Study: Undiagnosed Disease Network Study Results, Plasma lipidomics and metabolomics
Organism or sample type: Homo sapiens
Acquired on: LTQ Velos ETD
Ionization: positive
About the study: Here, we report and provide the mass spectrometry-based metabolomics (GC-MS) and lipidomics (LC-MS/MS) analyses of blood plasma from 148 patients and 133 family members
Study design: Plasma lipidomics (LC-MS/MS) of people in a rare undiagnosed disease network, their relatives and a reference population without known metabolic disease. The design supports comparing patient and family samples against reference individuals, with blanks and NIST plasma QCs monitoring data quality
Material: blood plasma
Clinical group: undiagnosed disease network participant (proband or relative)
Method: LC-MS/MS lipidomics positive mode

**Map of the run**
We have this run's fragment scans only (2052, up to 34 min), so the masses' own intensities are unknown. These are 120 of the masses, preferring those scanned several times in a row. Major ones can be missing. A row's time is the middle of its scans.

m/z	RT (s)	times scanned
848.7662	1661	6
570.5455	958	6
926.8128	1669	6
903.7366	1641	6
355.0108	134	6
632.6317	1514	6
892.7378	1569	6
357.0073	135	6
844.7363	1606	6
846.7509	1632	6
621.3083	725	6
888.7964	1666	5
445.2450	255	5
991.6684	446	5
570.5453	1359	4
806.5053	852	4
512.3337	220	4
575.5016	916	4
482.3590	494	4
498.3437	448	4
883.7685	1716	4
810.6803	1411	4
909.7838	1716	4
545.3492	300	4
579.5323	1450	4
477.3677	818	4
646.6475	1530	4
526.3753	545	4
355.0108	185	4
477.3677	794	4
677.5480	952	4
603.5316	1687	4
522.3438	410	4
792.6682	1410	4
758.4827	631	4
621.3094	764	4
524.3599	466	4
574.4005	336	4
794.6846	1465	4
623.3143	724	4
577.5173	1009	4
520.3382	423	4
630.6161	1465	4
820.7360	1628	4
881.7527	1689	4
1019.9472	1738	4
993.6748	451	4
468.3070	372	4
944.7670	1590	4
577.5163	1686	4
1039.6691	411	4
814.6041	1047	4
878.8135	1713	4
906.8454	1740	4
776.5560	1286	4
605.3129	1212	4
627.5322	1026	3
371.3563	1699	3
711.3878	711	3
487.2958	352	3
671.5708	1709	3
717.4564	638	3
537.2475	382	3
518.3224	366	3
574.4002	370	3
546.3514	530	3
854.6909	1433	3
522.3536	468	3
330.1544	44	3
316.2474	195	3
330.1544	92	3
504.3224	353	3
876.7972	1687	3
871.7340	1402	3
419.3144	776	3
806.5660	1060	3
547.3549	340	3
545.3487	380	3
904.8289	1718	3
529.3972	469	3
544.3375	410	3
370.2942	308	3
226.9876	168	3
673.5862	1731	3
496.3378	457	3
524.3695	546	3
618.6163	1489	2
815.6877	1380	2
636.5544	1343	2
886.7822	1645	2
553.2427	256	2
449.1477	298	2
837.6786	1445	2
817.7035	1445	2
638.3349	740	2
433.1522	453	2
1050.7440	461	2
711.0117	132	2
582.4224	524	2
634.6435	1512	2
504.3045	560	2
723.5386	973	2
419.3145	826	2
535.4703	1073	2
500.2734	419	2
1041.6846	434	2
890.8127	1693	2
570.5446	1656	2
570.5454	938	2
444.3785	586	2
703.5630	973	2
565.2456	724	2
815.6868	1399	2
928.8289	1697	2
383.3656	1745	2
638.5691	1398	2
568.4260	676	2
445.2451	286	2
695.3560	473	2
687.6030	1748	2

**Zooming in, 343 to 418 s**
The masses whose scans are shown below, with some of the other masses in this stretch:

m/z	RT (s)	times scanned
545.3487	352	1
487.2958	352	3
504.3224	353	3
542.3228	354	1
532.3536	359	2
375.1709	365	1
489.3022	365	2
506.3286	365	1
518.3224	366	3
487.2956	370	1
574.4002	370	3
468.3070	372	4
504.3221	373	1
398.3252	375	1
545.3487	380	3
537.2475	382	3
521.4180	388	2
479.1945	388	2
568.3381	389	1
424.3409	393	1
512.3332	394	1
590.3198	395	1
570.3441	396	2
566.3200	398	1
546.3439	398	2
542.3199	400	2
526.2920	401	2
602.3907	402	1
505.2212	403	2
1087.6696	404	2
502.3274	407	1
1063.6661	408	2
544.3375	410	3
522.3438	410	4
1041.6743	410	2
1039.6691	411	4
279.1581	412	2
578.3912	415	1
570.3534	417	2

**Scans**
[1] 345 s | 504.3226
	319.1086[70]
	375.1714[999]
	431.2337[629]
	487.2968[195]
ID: Losses from the precursor: NH3 to 487.2968. Peaks explained: 487.2968 C29H44O4P+, 431.2337 C25H36O4P+, 375.1714 C21H28O4P+, 319.1086 C17H20O4P+. Ion formula probably C29H47NO4P+.
Candidates for C29H43O4P [M+NH4]+, with the chance of each:
- CC(C)(C)c1cc2c(c(C(C)(C)C)c1)OP(=O)(O)Oc1c(cc(C(C)(C)C)cc1C(C)(C)C)C2 0.47
- none of these 0.53

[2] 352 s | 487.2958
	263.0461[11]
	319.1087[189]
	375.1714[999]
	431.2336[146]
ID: Losses from the precursor: C4H8 to 431.2336. Fragments: 375.1714 C21H28O4P+, 319.1087 C17H20O4P+. Tentatively CC(C)(C)c1cc2c(c(C(C)(C)C)c1)OP(=O)(O)Oc1c(cc(C(C)(C)C)cc1C(C)(C)C)C2 (C29H43O4P, [M+H]+).
Candidates for C29H43O4P [M+H]+, with the chance of each:
- CC(C)(C)c1cc2c(c(C(C)(C)C)c1)OP(=O)(O)Oc1c(cc(C(C)(C)C)cc1C(C)(C)C)C2 0.54
- CC(C)(C)c1ccc2c(C(C)(C)C)c1Cc1c(C(C)(C)C)ccc(c1C(C)(C)C)OP(=O)(O)O2 0.04
- COP1(=O)Oc2c(cc(C(C)(C)C)cc2C(C)(C)C)-c2cc(C(C)(C)C)cc(C(C)(C)C)c2O1 0.04
- CC(C)(C)c1cc2c(c(C(C)(C)C)c1)Cc1c(cc(C(C)(C)C)cc1C(C)(C)C)OP(=O)(O)O2 0.04
- none of these 0.34

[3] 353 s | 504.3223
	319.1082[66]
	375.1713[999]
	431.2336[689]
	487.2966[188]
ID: Comes out with scan 2, and together they fit one molecule, C29H43O4P, as [M+H]+ there and [M+NH4]+ here. So this ion is probably C29H47NO4P+.
Candidates for C29H43O4P [M+NH4]+, with the chance of each:
- CC(C)(C)c1cc2c(c(C(C)(C)C)c1)OP(=O)(O)Oc1c(cc(C(C)(C)C)cc1C(C)(C)C)C2 0.47
- none of these 0.53

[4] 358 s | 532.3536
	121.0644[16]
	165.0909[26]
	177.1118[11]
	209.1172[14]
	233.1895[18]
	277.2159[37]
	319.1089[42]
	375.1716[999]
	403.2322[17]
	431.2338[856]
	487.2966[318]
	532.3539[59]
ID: Losses from the precursor: C2H7N to 487.2966. Formula candidates: C31H51NO4P+ 0.37. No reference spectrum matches.

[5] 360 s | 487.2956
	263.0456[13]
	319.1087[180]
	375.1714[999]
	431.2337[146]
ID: Losses from the precursor: C4H8 to 431.2337. Peaks explained: 375.1714 C21H28O4P+, 319.1087 C17H20O4P+. Tentatively CC(C)(C)c1cc2c(c(C(C)(C)C)c1)OP(=O)(O)Oc1c(cc(C(C)(C)C)cc1C(C)(C)C)C2 (C29H43O4P, [M+H]+).
Candidates for C29H43O4P [M+H]+, with the chance of each:
- CC(C)(C)c1cc2c(c(C(C)(C)C)c1)OP(=O)(O)Oc1c(cc(C(C)(C)C)cc1C(C)(C)C)C2 0.54
- CC(C)(C)c1ccc2c(C(C)(C)C)c1Cc1c(C(C)(C)C)ccc(c1C(C)(C)C)OP(=O)(O)O2 0.04
- COP1(=O)Oc2c(cc(C(C)(C)C)cc2C(C)(C)C)-c2cc(C(C)(C)C)cc(C(C)(C)C)c2O1 0.04
- CC(C)(C)c1cc2c(c(C(C)(C)C)c1)Cc1c(cc(C(C)(C)C)cc1C(C)(C)C)OP(=O)(O)O2 0.04
- none of these 0.34

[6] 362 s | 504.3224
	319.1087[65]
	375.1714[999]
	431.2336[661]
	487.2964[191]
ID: Comes out with scan 2, and together they fit one molecule, C29H43O4P, as [M+H]+ there and [M+NH4]+ here. So this ion is probably C29H47NO4P+.
Candidates for C29H43O4P [M+NH4]+, with the chance of each:
- CC(C)(C)c1cc2c(c(C(C)(C)C)c1)OP(=O)(O)Oc1c(cc(C(C)(C)C)cc1C(C)(C)C)C2 0.47
- none of these 0.53

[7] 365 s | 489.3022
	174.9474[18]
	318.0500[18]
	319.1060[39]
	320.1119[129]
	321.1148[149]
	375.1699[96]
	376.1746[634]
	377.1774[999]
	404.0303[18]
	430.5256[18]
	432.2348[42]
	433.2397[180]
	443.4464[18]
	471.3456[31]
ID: Losses from the precursor: C4H8 to 433.2397. Ion formula probably C29H44O4P+. What was isolated is the M+2 isotope of that ion.

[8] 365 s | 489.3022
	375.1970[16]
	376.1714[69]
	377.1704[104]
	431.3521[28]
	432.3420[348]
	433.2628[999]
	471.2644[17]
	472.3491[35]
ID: Ion formula probably C29H44O4P+. What was isolated is the M+2 isotope of that ion.

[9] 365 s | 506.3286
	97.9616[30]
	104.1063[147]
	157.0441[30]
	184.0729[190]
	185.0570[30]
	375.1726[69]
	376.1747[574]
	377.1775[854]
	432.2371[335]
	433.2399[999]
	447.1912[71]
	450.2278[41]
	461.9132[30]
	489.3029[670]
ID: Losses from the precursor: NH3 to 489.3029. Small ions: 104.1063 C5H14NO+. Formula candidates: C23H49NNaO9+ 0.12. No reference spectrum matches.

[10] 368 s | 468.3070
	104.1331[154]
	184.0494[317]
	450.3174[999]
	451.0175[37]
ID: Composition C22H47NO7P+; not identified further. Some main peaks are unassigned, so the spectrum may be mixed.

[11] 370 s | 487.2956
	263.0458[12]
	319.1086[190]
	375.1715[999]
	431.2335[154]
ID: Losses from the precursor: C4H8 to 431.2335. Tentatively CC(C)(C)c1cc2c(c(C(C)(C)C)c1)OP(=O)(O)Oc1c(cc(C(C)(C)C)cc1C(C)(C)C)C2 (C29H43O4P, [M+H]+).
Candidates for C29H43O4P [M+H]+, with the chance of each:
- CC(C)(C)c1cc2c(c(C(C)(C)C)c1)OP(=O)(O)Oc1c(cc(C(C)(C)C)cc1C(C)(C)C)C2 0.54
- CC(C)(C)c1ccc2c(C(C)(C)C)c1Cc1c(C(C)(C)C)ccc(c1C(C)(C)C)OP(=O)(O)O2 0.04
- COP1(=O)Oc2c(cc(C(C)(C)C)cc2C(C)(C)C)-c2cc(C(C)(C)C)cc(C(C)(C)C)c2O1 0.04
- CC(C)(C)c1cc2c(c(C(C)(C)C)c1)Cc1c(cc(C(C)(C)C)cc1C(C)(C)C)OP(=O)(O)O2 0.04
- none of these 0.34

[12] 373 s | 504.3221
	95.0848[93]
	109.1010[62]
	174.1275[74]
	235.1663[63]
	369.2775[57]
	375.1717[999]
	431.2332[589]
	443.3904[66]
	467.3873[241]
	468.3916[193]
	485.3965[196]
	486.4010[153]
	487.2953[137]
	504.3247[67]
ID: Appears at about the same time as scan 11, and together they fit one molecule, C29H43O4P, as [M+H]+ there and [M+NH4]+ here. The ion is then C29H47NO4P+.
Candidates for C29H43O4P [M+NH4]+, with the chance of each:
- CC(C)(C)c1cc2c(c(C(C)(C)C)c1)OP(=O)(O)Oc1c(cc(C(C)(C)C)cc1C(C)(C)C)C2 0.32
- none of these 0.68

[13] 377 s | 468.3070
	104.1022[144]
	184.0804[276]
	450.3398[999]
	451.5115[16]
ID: Composition C22H47NO7P+; not identified further. Some main peaks are unassigned, so the spectrum may be mixed.

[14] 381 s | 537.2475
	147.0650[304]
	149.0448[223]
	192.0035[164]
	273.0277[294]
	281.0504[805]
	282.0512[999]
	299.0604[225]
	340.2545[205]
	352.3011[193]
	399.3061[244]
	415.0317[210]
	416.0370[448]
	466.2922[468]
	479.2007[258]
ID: Small ions: 147.0650 C6H11O4+. No formula scored well. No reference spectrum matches.

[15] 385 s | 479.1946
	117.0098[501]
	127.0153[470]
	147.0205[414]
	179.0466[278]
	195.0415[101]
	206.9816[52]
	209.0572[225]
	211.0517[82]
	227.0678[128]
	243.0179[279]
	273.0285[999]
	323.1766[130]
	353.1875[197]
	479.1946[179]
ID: Peaks explained: 273.0285 C7H15O7P2+, 243.0179 C6H13O6P2+, 147.0205 C5H8O3P+, 127.0153 C2H8O4P+. Likely formula C21H36O8P2 ([M+H]+, ion C21H37O8P2+).
Candidates for C21H36O8P2 [M+H]+, with the chance of each:
- COP(=O)(OC)OCC1(CO)COP(Oc2ccc(C(C)(C)C)cc2C(C)(C)C)OC1 (in silico) 0.13
- none of these 0.87

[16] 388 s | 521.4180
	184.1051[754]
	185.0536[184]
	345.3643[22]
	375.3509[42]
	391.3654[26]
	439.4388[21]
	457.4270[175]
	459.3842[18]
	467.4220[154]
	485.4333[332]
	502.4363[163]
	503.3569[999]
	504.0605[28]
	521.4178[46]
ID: Ion formula probably C32H57O5+. A better scan would help confirm this. Some main peaks are unassigned, so the spectrum may be mixed.

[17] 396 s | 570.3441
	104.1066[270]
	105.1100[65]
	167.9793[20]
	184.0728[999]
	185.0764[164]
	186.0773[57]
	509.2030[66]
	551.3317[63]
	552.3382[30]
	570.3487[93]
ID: Likely the lipid LPC 22:6 (C30H50NO7P, [M+H]+). What was isolated is the M+2 isotope of that ion.

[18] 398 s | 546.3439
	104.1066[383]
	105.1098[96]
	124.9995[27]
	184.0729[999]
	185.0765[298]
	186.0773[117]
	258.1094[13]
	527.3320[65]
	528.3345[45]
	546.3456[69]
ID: Ion formula probably C28H51NO7P+. What was isolated is the M+2 isotope of that ion.

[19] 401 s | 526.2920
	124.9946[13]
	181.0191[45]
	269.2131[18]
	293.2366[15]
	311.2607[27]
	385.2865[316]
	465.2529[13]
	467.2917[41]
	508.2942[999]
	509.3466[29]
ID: Ion formula probably C30H36N7O2+. A better scan would help confirm this. Some main peaks are unassigned, so the spectrum may be mixed.

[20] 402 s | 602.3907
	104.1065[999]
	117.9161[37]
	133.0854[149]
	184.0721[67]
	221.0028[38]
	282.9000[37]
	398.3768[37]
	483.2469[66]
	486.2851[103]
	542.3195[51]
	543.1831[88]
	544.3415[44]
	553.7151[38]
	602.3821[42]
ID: Small ions: 133.0854 C6H13O3+, 104.1065 C5H14NO+. Commonly read as 104.1065 (choline), though other structures fit. No formula scored well. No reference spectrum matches.

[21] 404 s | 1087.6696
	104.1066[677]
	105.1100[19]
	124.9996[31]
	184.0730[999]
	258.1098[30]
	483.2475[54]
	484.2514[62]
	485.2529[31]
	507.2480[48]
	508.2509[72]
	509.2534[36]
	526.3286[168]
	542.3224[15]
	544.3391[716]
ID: Fragment formulas: 184.0730 C5H15NO4P+, 104.1066 C5H14NO+. Ion formula probably C56H101N2O14P2+.

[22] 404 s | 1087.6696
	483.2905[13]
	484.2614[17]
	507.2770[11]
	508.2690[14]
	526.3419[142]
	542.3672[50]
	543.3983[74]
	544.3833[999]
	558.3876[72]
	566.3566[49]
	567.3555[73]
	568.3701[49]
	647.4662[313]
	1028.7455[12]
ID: Composition C56H101N2O14P2+; not identified further. A better scan would help confirm this. Some main peaks are unassigned, so the spectrum may be mixed.

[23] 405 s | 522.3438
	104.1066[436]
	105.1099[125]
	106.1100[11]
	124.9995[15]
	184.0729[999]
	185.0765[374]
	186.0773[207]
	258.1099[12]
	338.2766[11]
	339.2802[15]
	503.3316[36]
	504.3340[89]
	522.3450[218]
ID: A weak lead: LPC 18:2, C26H50NO7P, [M+H]+. What was isolated is the M+2 isotope of that ion.

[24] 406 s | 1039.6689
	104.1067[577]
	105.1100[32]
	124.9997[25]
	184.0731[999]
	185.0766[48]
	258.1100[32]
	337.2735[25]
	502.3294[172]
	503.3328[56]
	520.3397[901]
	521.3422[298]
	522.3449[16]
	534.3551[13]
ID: Assigned product ions: 184.0731 C5H15NO4P+, 104.1067 C5H14NO+. Ion formula probably C52H101N2O14P2+. Likely class: Glycerophospholipids.

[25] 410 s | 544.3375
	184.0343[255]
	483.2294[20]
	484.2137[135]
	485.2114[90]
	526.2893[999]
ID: Composition C28H51NO7P+; not identified further. A better scan would help confirm this. Some main peaks are unassigned, so the spectrum may be mixed.

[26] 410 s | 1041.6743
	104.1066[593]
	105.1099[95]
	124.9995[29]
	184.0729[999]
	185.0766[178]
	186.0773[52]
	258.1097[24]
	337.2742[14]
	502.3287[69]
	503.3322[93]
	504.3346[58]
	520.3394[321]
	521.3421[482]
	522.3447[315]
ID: Ion formula probably C52H101N2O14P2+. What was isolated is the M+2 isotope of that ion.

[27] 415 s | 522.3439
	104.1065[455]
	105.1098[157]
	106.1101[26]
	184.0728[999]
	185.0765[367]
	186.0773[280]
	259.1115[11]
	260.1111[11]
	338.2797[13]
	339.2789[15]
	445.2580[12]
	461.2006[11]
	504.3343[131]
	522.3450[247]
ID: Losses from the precursor: H2O to 504.3343. A weak lead: LPC 18:2, C26H50NO7P, [M+H]+. What was isolated is the M+2 isotope of that ion.

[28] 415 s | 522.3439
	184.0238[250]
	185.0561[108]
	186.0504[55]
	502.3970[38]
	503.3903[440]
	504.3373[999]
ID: Ion formula probably C26H51NO7P+. What was isolated is the M+2 isotope of that ion.

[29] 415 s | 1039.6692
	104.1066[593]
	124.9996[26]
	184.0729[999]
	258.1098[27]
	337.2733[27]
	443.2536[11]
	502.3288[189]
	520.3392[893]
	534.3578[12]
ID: Ion formula probably C52H101N2O14P2+. Likely class: Glycerophospholipids.

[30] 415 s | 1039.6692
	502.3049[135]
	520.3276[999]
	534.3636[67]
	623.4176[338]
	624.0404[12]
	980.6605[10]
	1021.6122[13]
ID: Ion formula probably C52H101N2O14P2+. A better scan would help confirm this. Some main peaks are unassigned, so the spectrum may be mixed.

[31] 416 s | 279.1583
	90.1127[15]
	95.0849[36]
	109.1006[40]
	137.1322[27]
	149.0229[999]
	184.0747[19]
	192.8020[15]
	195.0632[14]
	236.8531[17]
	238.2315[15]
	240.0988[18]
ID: [M+H]+ of C16H22O4; a weak lead is Dibutyl phthalate, CCCCOC(=O)c1ccccc1C(=O)OCCCC or something close to it.

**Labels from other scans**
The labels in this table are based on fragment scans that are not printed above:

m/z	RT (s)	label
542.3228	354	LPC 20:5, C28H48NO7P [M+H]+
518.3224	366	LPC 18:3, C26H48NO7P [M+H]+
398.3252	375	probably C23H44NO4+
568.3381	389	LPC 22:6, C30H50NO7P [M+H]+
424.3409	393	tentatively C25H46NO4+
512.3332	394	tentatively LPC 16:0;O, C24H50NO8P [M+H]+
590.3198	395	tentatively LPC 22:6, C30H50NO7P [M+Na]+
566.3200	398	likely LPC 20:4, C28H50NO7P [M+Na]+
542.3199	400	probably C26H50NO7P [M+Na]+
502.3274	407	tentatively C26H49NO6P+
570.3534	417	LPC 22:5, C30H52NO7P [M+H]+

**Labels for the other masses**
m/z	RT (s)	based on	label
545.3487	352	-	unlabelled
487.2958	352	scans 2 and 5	tentatively CC(C)(C)c1cc2c(c(C(C)(C)C)c1)OP(=O)(O)Oc1c(cc(C(C)(C)C)cc1C(C)(C)C)C2, C29H43O4P [M+H]+, usually a lab contaminant
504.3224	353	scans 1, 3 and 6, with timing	probably [M+NH4]+ of the molecule that gives 487.2958 (C29H43O4P), usually a lab contaminant
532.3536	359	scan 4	unlabelled
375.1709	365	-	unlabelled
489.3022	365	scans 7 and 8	perhaps an isotope peak of C29H44O4P+
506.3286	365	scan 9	unlabelled
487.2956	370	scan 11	tentatively CC(C)(C)c1cc2c(c(C(C)(C)C)c1)OP(=O)(O)Oc1c(cc(C(C)(C)C)cc1C(C)(C)C)C2, C29H43O4P [M+H]+, usually a lab contaminant
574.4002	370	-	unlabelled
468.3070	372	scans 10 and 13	probably C22H47NO7P+ (the spectrum may be mixed)
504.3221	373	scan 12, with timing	probably [M+NH4]+ of the molecule that gives 487.2956 (C29H43O4P), usually a lab contaminant
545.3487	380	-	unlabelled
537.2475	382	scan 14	unlabelled
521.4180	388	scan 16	tentatively C32H57O5+ (the spectrum may be mixed)
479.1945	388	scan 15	probably C21H36O8P2 [M+H]+
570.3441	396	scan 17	perhaps an isotope peak of C30H51NO7P+
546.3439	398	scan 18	perhaps an isotope peak of C28H51NO7P+
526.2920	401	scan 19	tentatively C30H36N7O2+ (the spectrum may be mixed)
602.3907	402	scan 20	unlabelled
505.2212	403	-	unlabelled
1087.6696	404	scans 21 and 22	tentatively C56H101N2O14P2+
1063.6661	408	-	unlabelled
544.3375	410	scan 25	probably C28H51NO7P+ (the spectrum may be mixed)
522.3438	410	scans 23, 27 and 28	perhaps an isotope peak of C26H51NO7P+
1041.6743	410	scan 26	perhaps an isotope peak of C52H101N2O14P2+
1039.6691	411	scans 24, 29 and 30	tentatively C52H101N2O14P2+
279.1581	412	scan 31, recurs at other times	tentatively Dibutyl phthalate or an isomer, C16H22O4 [M+H]+, usually a lab contaminant (perhaps background, or a peak's tail)
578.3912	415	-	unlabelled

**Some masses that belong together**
- At 352 s, 2 masses probably come from one molecule, tentatively CC(C)(C)c1cc2c(c(C(C)(C)C)c1)OP(=O)(O)Oc1c(cc(C(C)(C)C)cc1C(C)(C)C)C2 (C29H43O4P), usually a lab contaminant: 487.2958 [M+H]+ and 504.3224 [M+NH4]+.
- At 370 s, 2 masses probably come from one molecule, tentatively CC(C)(C)c1cc2c(c(C(C)(C)C)c1)OP(=O)(O)Oc1c(cc(C(C)(C)C)cc1C(C)(C)C)C2 (C29H43O4P), usually a lab contaminant: 487.2956 [M+H]+ and 504.3221 [M+NH4]+.